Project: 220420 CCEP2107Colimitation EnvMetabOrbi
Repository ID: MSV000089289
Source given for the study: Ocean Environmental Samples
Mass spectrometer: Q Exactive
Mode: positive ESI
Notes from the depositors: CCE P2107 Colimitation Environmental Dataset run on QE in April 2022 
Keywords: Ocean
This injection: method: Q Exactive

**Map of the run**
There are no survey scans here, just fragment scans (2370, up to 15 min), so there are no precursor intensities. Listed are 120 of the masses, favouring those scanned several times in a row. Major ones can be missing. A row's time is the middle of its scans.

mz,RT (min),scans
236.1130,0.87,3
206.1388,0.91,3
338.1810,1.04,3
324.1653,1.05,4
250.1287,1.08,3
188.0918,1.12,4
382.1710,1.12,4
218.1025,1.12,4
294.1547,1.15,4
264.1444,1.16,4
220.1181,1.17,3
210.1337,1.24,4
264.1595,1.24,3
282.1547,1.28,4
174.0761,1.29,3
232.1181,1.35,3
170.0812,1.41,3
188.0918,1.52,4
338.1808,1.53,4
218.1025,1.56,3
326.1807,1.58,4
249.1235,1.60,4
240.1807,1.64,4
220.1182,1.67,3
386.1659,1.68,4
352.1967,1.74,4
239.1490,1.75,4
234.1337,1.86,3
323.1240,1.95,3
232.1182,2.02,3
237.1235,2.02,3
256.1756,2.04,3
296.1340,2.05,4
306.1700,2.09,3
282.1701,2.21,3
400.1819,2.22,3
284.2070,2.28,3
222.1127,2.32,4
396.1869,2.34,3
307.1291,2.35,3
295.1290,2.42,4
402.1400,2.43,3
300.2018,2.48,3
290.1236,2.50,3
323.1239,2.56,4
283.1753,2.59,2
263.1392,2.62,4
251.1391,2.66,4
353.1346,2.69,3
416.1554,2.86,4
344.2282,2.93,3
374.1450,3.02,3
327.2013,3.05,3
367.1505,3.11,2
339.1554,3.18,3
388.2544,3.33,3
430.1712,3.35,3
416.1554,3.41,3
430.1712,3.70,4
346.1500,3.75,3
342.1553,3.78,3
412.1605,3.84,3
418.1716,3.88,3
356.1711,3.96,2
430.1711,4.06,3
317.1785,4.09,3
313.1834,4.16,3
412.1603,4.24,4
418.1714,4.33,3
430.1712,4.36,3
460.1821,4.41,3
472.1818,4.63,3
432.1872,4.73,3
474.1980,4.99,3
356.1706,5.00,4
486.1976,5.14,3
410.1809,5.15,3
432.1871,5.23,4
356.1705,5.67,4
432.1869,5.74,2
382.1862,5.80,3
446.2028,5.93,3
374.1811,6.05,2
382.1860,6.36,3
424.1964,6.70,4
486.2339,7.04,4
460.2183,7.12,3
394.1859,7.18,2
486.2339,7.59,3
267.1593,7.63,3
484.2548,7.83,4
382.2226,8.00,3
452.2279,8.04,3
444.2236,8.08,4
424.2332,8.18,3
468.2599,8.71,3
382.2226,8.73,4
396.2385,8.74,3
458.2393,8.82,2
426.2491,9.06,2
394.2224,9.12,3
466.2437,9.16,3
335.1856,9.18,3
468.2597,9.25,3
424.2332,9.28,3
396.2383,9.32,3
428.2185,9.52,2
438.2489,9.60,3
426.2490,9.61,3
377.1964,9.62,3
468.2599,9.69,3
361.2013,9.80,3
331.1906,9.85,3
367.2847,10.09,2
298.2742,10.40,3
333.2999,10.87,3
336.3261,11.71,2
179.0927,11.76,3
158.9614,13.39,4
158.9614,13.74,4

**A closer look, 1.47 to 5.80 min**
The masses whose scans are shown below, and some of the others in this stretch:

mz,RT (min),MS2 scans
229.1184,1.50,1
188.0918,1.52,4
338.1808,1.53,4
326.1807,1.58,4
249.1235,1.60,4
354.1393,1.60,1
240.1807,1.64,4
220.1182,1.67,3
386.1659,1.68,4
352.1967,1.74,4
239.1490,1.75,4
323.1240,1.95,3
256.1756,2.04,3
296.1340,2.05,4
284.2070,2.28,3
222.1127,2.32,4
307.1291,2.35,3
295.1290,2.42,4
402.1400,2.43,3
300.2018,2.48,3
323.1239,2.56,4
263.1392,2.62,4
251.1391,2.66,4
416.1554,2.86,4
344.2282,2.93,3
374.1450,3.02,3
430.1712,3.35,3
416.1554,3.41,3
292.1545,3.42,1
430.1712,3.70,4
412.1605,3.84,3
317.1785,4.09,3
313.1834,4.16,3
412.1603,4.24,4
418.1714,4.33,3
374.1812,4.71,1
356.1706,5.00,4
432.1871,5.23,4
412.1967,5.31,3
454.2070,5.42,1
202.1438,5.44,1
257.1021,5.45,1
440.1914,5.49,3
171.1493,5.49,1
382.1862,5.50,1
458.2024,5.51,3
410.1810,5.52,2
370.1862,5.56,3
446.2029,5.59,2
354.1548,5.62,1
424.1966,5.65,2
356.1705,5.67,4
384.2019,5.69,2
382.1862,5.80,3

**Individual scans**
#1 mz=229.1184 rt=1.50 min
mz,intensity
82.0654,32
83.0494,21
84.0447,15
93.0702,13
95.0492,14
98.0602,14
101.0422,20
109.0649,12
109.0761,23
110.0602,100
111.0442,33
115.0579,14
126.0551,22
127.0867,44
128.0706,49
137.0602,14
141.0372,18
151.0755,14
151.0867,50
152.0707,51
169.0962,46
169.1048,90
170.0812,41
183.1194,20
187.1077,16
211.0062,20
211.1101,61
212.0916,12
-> Losses from the precursor: NH3 to 212.0916, C2H2O to 187.1077, C2H4O2 to 169.0962. Low-mass fragments fit 170.0812 C8H12NO3+, 152.0707 C8H10NO2+, 151.0867 C8H11N2O+, 151.0755 C9H11O2+, 137.0602 C8H9O2+, 128.0706 C6H10NO2+, 127.0867 C6H11N2O+, 126.0551 C6H8NO2+, 111.0442 C6H7O2+, 110.0602 C6H8NO+, 109.0761 C6H9N2+, 109.0649 C7H9O+, 98.0602 C5H8NO+, 95.0492 C6H7O+, 93.0702 C7H9+, 84.0447 C4H6NO+, 83.0494 C5H7O+, 82.0654 C5H8N+.

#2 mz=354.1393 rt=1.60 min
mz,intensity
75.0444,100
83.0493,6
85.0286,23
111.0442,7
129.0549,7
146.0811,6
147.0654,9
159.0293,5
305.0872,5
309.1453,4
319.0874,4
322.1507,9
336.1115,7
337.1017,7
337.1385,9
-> Ion C13H24NO10+, likely [M+NH4]+ of C13H20O10; structure open. (p = 0.88).
Peak assignments:
75.0444 = C3H7O2+
83.0493 = C5H7O+
85.0286 = C4H5O2+
111.0442 = C6H7O2+
129.0549 = C6H9O3+
147.0654 = C6H11O4+
159.0293 = C6H7O5+
305.0872 = C12H17O9+

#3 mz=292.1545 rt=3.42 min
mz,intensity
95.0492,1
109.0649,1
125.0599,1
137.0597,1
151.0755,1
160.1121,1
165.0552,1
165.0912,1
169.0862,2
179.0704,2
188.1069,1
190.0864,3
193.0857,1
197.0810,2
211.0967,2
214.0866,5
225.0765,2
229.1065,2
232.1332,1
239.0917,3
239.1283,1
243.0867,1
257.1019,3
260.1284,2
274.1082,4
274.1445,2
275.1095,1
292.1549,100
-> Tentative composition C16H22NO4+. (p = 0.82).
Peak assignments:
95.0492 = C6H7O+
109.0649 = C7H9O+
125.0599 = C7H9O2+
137.0597 = C8H9O2+
151.0755 = C9H11O2+
160.1121 = C11H14N+
165.0552 = C9H9O3+
165.0912 = C10H13O2+
169.0862 = C9H13O3+
179.0704 = C10H11O3+
188.1069 = C12H14NO+
190.0864 = C11H12NO2+
193.0857 = C11H13O3+
197.0810 = C10H13O4+
211.0967 = C11H15O4+
214.0866 = C13H12NO2+
232.1332 = C14H18NO2+
239.1283 = C13H19O4+
260.1284 = C15H18NO3+
274.1445 = C16H20NO3+
292.1549 = precursor

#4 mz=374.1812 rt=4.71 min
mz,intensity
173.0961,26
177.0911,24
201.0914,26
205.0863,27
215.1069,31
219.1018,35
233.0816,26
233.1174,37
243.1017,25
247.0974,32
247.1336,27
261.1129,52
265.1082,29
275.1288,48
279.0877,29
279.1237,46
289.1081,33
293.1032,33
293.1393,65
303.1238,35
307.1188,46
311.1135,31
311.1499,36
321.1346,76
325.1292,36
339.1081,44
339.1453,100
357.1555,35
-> Ion C17H28NO8+, likely [M+NH4]+ of C17H24O8; structure open. (p = 0.99).
Peak assignments:
173.0961 = C12H13O+
177.0911 = C11H13O2+
201.0914 = C13H13O2+
205.0863 = C12H13O3+
215.1069 = C14H15O2+
233.1174 = C14H17O3+
243.1017 = C15H15O3+
247.0974 = C14H15O4+
247.1336 = C15H19O3+
261.1129 = C15H17O4+
265.1082 = C14H17O5+
275.1288 = C16H19O4+
279.1237 = C15H19O5+
289.1081 = C16H17O5+
293.1032 = C15H17O6+
293.1393 = C16H21O5+
303.1238 = C17H19O5+
307.1188 = C16H19O6+
311.1135 = C15H19O7+
311.1499 = C16H23O6+
321.1346 = C17H21O6+
325.1292 = C16H21O7+
357.1555 = C17H25O8+

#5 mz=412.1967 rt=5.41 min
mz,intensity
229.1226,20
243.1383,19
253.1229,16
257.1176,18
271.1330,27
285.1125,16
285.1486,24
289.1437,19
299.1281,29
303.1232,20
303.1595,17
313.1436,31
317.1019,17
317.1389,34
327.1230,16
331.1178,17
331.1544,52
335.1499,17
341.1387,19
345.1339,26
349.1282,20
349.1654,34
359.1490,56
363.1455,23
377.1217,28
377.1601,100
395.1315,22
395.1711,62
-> Ion C20H30NO8+, likely [M+NH4]+ of C20H26O8; structure open. (p = 0.99).
Peak assignments:
229.1226 = C15H17O2+
243.1383 = C16H19O2+
253.1229 = C17H17O2+
271.1330 = C17H19O3+
285.1125 = C17H17O4+
285.1486 = C18H21O3+
289.1437 = C17H21O4+
299.1281 = C18H19O4+
303.1232 = C17H19O5+
303.1595 = C18H23O4+
313.1436 = C19H21O4+
317.1019 = C17H17O6+
317.1389 = C18H21O5+
327.1230 = C19H19O5+
331.1178 = C18H19O6+
331.1544 = C19H23O5+
335.1499 = C18H23O6+
341.1387 = C20H21O5+
345.1339 = C19H21O6+
349.1282 = C18H21O7+
349.1654 = C19H25O6+
359.1490 = C20H23O6+
377.1601 = C20H25O7+
395.1711 = C20H27O8+

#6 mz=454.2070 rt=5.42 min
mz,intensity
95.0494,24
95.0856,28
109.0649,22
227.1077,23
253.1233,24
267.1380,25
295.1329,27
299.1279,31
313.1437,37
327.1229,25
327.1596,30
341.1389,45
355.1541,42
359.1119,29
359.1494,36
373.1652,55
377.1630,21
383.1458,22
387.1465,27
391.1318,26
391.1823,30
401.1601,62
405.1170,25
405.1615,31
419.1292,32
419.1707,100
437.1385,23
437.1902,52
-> Ion C22H32NO9+, likely [M+NH4]+ of C22H28O9; structure open. (p = 0.94).
Peak assignments:
95.0494 = C6H7O+
95.0856 = C7H11+
109.0649 = C7H9O+
227.1077 = C15H15O2+
295.1329 = C19H19O3+
313.1437 = C19H21O4+
327.1229 = C19H19O5+
327.1596 = C20H23O4+
341.1389 = C20H21O5+
355.1541 = C21H23O5+
359.1119 = C19H19O7+
359.1494 = C20H23O6+
373.1652 = C21H25O6+
401.1601 = C22H25O7+
419.1707 = C22H27O8+

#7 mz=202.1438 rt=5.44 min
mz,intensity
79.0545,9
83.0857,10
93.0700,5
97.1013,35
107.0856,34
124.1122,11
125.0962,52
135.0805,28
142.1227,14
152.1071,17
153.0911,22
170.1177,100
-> The ion is C10H20NO3+. (p = 1.00).
Peak assignments:
79.0545 = C6H7+
83.0857 = C6H11+
93.0700 = C7H9+
97.1013 = C7H13+
107.0856 = C8H11+
124.1122 = C8H14N+
125.0962 = C8H13O+
135.0805 = C9H11O+
142.1227 = C8H16NO+
152.1071 = C9H14NO+
153.0911 = C9H13O2+
170.1177 = C9H16NO2+

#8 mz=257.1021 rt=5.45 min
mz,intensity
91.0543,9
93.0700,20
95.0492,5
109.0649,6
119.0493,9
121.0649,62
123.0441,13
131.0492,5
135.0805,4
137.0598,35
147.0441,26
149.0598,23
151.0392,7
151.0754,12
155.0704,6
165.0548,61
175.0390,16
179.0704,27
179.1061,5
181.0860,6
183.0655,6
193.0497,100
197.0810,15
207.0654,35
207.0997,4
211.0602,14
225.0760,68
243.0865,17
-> Ion C12H17O6+, likely [M+H]+ of C12H16O6; structure open. (p = 0.99).
Peak assignments:
91.0543 = C7H7+
93.0700 = C7H9+
95.0492 = C6H7O+
109.0649 = C7H9O+
119.0493 = C8H7O+
121.0649 = C8H9O+
123.0441 = C7H7O2+
131.0492 = C9H7O+
135.0805 = C9H11O+
137.0598 = C8H9O2+
147.0441 = C9H7O2+
149.0598 = C9H9O2+
151.0392 = C8H7O3+
151.0754 = C9H11O2+
155.0704 = C8H11O3+
165.0548 = C9H9O3+
175.0390 = C10H7O3+
179.0704 = C10H11O3+
179.1061 = C11H15O2+
181.0860 = C10H13O3+
183.0655 = C9H11O4+
193.0497 = C10H9O4+
197.0810 = C10H13O4+
207.0654 = C11H11O4+
211.0602 = C10H11O5+
225.0760 = C11H13O5+
243.0865 = C11H15O6+

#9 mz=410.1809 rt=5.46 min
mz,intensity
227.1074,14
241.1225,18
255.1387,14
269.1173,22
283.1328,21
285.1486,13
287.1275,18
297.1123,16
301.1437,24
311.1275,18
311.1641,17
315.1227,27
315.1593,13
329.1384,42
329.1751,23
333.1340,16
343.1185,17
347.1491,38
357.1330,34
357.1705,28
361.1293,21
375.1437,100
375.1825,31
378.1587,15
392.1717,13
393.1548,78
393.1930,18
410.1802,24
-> Ion C20H28NO8+, likely [M+NH4]+ of C20H24O8; structure open. (p = 0.97).
Peak assignments:
227.1074 = C15H15O2+
241.1225 = C16H17O2+
255.1387 = C17H19O2+
269.1173 = C17H17O3+
283.1328 = C18H19O3+
285.1486 = C18H21O3+
287.1275 = C17H19O4+
297.1123 = C18H17O4+
301.1437 = C18H21O4+
311.1275 = C19H19O4+
315.1227 = C18H19O5+
315.1593 = C19H23O4+
329.1384 = C19H21O5+
333.1340 = C18H21O6+
343.1185 = C19H19O6+
347.1491 = C19H23O6+
357.1330 = C20H21O6+
361.1293 = C19H21O7+
375.1437 = C20H23O7+
392.1717 = C20H26NO7+
393.1548 = C20H25O8+
410.1802 = precursor

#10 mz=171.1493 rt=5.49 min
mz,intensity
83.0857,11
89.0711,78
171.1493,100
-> Ion C9H19N2O+, likely [M+H]+ of C9H18N2O; structure open. (p = 0.94).
Candidates for C9H18N2O [M+H]+, with the chance of each:
2-amino-N-cyclohexylpropanamide, CC(N)C(=O)NC1CCCCC1 0.08
2-(methylamino)-N-(1-methylcyclopentyl)acetamide, CNCC(=O)NC1(C)CCCC1 0.04
1-Cyclohexyl-3-ethylurea, CCNC(=O)NC1CCCCC1 0.04
something else 0.84
Peak assignments:
83.0857 = C6H11+
89.0711 = C3H9N2O+
171.1493 = precursor

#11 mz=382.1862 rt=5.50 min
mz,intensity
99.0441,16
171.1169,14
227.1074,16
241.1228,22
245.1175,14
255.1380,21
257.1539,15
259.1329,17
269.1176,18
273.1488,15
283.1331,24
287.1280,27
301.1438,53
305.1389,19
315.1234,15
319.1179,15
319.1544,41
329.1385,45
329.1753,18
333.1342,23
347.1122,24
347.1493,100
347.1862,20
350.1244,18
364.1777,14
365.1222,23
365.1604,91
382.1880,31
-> The ion is C19H28NO7+. (p = 1.00).
Peak assignments:
99.0441 = C5H7O2+
171.1169 = C13H15+
241.1228 = C16H17O2+
245.1175 = C15H17O3+
255.1380 = C17H19O2+
257.1539 = C17H21O2+
259.1329 = C16H19O3+
269.1176 = C17H17O3+
273.1488 = C17H21O3+
283.1331 = C18H19O3+
287.1280 = C17H19O4+
301.1438 = C18H21O4+
305.1389 = C17H21O5+
315.1234 = C18H19O5+
319.1179 = C17H19O6+
319.1544 = C18H23O5+
329.1385 = C19H21O5+
333.1342 = C18H21O6+
347.1493 = C19H23O6+
365.1604 = C19H25O7+
382.1880 = precursor

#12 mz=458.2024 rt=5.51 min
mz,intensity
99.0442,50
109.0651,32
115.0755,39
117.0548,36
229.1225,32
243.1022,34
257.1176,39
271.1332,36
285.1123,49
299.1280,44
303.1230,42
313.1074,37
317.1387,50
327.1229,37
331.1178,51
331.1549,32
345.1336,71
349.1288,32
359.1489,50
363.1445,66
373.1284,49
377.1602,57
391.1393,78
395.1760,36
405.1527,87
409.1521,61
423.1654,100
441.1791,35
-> Ion C21H32NO10+, likely [M+NH4]+ of C21H28O10; structure open. (p = 0.95).
Peak assignments:
99.0442 = C5H7O2+
109.0651 = C7H9O+
115.0755 = C6H11O2+
117.0548 = C5H9O3+
229.1225 = C15H17O2+
243.1022 = C15H15O3+
299.1280 = C18H19O4+
313.1074 = C18H17O5+
317.1387 = C18H21O5+
327.1229 = C19H19O5+
331.1178 = C18H19O6+
331.1549 = C19H23O5+
345.1336 = C19H21O6+
349.1288 = C18H21O7+
359.1489 = C20H23O6+
363.1445 = C19H23O7+
373.1284 = C20H21O7+
377.1602 = C20H25O7+
391.1393 = C20H23O8+
423.1654 = C21H27O9+

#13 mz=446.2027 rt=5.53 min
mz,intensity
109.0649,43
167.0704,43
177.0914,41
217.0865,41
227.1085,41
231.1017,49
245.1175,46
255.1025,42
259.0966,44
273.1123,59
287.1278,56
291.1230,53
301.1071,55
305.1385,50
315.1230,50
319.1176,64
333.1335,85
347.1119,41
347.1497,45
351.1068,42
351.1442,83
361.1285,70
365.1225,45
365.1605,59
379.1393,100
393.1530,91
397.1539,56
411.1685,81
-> Ion C20H32NO10+, likely [M+NH4]+ of C20H28O10; structure open. (p = 0.95).
Peak assignments:
109.0649 = C7H9O+
167.0704 = C9H11O3+
177.0914 = C11H13O2+
217.0865 = C13H13O3+
231.1017 = C14H15O3+
245.1175 = C15H17O3+
287.1278 = C17H19O4+
301.1071 = C17H17O5+
305.1385 = C17H21O5+
315.1230 = C18H19O5+
319.1176 = C17H19O6+
333.1335 = C18H21O6+
347.1119 = C18H19O7+
347.1497 = C19H23O6+
351.1068 = C17H19O8+
351.1442 = C18H23O7+
361.1285 = C19H21O7+
365.1225 = C18H21O8+
365.1605 = C19H25O7+
379.1393 = C19H23O8+

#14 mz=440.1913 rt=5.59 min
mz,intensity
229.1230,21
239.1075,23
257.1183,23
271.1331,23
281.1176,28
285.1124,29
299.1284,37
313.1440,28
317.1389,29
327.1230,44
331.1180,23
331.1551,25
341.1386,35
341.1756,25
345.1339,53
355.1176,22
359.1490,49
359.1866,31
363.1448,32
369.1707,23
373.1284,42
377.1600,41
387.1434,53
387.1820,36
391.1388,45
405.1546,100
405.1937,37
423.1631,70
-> Ion C21H30NO9+, likely [M+NH4]+ of C21H26O9; structure open. (p = 0.98).
Peak assignments:
229.1230 = C15H17O2+
239.1075 = C16H15O2+
257.1183 = C16H17O3+
271.1331 = C17H19O3+
281.1176 = C18H17O3+
299.1284 = C18H19O4+
313.1440 = C19H21O4+
317.1389 = C18H21O5+
327.1230 = C19H19O5+
331.1180 = C18H19O6+
331.1551 = C19H23O5+
341.1386 = C20H21O5+
345.1339 = C19H21O6+
355.1176 = C20H19O6+
359.1490 = C20H23O6+
363.1448 = C19H23O7+
373.1284 = C20H21O7+
377.1600 = C20H25O7+
387.1434 = C21H23O7+
391.1388 = C20H23O8+
405.1546 = C21H25O8+

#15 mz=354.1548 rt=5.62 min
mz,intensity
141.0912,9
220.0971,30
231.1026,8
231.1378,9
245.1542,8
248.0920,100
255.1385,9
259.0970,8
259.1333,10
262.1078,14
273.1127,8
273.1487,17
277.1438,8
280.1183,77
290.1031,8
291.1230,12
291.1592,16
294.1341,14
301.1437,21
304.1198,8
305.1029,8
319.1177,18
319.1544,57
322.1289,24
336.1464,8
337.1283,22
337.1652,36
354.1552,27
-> The ion is C17H24NO7+. (p = 0.95).
Peak assignments:
141.0912 = C8H13O2+
220.0971 = C12H14NO3+
231.1026 = C14H15O3+
231.1378 = C15H19O2+
245.1542 = C16H21O2+
248.0920 = C13H14NO4+
259.0970 = C15H15O4+
259.1333 = C16H19O3+
262.1078 = C14H16NO4+
273.1127 = C16H17O4+
277.1438 = C16H21O4+
280.1183 = C14H18NO5+
290.1031 = C15H16NO5+
291.1230 = C16H19O5+
294.1341 = C15H20NO5+
305.1029 = C16H17O6+
319.1177 = C17H19O6+
322.1289 = C16H20NO6+
337.1283 = C17H21O7+
354.1552 = precursor

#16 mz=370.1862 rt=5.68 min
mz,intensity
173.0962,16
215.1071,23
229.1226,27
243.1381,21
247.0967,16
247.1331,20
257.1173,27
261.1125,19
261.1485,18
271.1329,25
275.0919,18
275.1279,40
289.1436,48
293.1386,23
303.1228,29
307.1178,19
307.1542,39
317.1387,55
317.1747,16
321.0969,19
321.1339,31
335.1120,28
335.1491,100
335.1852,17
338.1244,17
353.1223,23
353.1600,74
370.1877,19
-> Ion C18H28NO7+, likely [M+NH4]+ of C18H24O7; structure open. (p = 0.97).
Peak assignments:
173.0962 = C12H13O+
229.1226 = C15H17O2+
243.1381 = C16H19O2+
247.1331 = C15H19O3+
257.1173 = C16H17O3+
261.1125 = C15H17O4+
261.1485 = C16H21O3+
271.1329 = C17H19O3+
275.0919 = C15H15O5+
275.1279 = C16H19O4+
289.1436 = C17H21O4+
293.1386 = C16H21O5+
303.1228 = C17H19O5+
307.1178 = C16H19O6+
307.1542 = C17H23O5+
317.1387 = C18H21O5+
321.1339 = C17H21O6+
335.1491 = C18H23O6+
353.1600 = C18H25O7+
370.1877 = precursor

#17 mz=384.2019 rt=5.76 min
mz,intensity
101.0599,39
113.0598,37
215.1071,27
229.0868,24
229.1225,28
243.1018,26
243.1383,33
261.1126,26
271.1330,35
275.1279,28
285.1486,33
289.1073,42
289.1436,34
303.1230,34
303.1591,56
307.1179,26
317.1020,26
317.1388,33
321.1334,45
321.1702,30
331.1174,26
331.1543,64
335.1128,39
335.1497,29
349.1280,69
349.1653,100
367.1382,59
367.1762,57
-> Ion C19H30NO7+, likely [M+NH4]+ of C19H26O7; structure open. (p = 0.99).
Peak assignments:
101.0599 = C5H9O2+
113.0598 = C6H9O2+
243.1383 = C16H19O2+
271.1330 = C17H19O3+
275.1279 = C16H19O4+
285.1486 = C18H21O3+
289.1073 = C16H17O5+
289.1436 = C17H21O4+
303.1230 = C17H19O5+
303.1591 = C18H23O4+
307.1179 = C16H19O6+
317.1388 = C18H21O5+
321.1334 = C17H21O6+
321.1702 = C18H25O5+
331.1543 = C19H23O5+
335.1497 = C18H23O6+
349.1653 = C19H25O6+
367.1762 = C19H27O7+

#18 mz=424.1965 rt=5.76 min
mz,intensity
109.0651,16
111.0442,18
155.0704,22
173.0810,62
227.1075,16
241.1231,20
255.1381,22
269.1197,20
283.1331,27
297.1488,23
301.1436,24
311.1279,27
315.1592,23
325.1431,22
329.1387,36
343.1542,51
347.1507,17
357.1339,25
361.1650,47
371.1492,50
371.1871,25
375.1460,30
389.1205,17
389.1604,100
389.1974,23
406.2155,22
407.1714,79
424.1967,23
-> Ion C21H30NO8+, likely [M+NH4]+ of C21H26O8; structure open. (p = 0.92).
Peak assignments:
109.0651 = C7H9O+
111.0442 = C6H7O2+
155.0704 = C8H11O3+
173.0810 = C8H13O4+
227.1075 = C15H15O2+
241.1231 = C16H17O2+
255.1381 = C17H19O2+
283.1331 = C18H19O3+
297.1488 = C19H21O3+
301.1436 = C18H21O4+
311.1279 = C19H19O4+
315.1592 = C19H23O4+
325.1431 = C20H21O4+
329.1387 = C19H21O5+
343.1542 = C20H23O5+
357.1339 = C20H21O6+
361.1650 = C20H25O6+
371.1492 = C21H23O6+
389.1604 = C21H25O7+
407.1714 = C21H27O8+
424.1967 = precursor

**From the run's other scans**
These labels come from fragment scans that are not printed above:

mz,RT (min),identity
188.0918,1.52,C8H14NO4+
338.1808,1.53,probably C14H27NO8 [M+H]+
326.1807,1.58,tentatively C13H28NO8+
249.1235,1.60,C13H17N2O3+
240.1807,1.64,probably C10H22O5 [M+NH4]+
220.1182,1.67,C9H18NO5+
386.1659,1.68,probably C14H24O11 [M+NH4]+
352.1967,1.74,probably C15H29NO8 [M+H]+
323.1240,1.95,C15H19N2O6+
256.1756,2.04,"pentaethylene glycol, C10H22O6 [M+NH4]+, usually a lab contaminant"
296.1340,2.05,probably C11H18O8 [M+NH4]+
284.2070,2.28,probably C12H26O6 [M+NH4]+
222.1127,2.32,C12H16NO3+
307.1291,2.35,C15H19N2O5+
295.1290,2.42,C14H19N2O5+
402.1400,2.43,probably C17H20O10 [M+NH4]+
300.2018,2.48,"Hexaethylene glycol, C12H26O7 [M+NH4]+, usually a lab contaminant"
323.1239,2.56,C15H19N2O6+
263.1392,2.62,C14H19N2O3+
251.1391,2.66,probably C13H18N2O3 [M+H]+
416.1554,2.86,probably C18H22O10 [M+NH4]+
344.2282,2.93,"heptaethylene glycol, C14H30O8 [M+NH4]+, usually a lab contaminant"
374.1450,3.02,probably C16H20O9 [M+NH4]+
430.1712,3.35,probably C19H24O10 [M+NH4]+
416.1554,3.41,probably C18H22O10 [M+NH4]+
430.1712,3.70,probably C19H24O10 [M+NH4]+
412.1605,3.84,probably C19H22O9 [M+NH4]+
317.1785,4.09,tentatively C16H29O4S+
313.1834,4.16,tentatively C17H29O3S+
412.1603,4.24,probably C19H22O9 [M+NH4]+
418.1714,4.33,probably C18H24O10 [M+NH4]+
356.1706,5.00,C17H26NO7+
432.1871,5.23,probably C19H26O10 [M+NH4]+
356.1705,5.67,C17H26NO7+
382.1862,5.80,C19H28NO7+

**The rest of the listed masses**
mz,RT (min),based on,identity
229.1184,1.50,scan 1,unlabelled
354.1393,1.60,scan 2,probably C13H20O10 [M+NH4]+
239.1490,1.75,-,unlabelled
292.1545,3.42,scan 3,tentatively C16H22NO4+
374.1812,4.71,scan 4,probably C17H24O8 [M+NH4]+
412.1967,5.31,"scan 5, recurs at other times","probably C20H26O8 [M+NH4]+ (perhaps background, or a peak's tail)"
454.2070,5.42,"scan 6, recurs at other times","probably C22H28O9 [M+NH4]+ (perhaps background, or a peak's tail)"
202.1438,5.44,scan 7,C10H20NO3+
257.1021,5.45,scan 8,probably C12H16O6 [M+H]+
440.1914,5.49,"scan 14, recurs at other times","probably C21H26O9 [M+NH4]+ (perhaps background, or a peak's tail)"
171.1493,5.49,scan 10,probably C9H18N2O [M+H]+
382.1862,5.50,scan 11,C19H28NO7+
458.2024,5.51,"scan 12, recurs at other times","probably C21H28O10 [M+NH4]+ (perhaps background, or a peak's tail)"
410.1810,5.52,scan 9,probably C20H24O8 [M+NH4]+
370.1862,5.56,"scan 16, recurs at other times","probably C18H24O7 [M+NH4]+ (perhaps background, or a peak's tail)"
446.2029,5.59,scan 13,probably C20H28O10 [M+NH4]+
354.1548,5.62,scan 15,C17H24NO7+
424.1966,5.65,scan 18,probably C21H26O8 [M+NH4]+
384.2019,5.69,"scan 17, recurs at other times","probably C19H26O7 [M+NH4]+ (perhaps background, or a peak's tail)"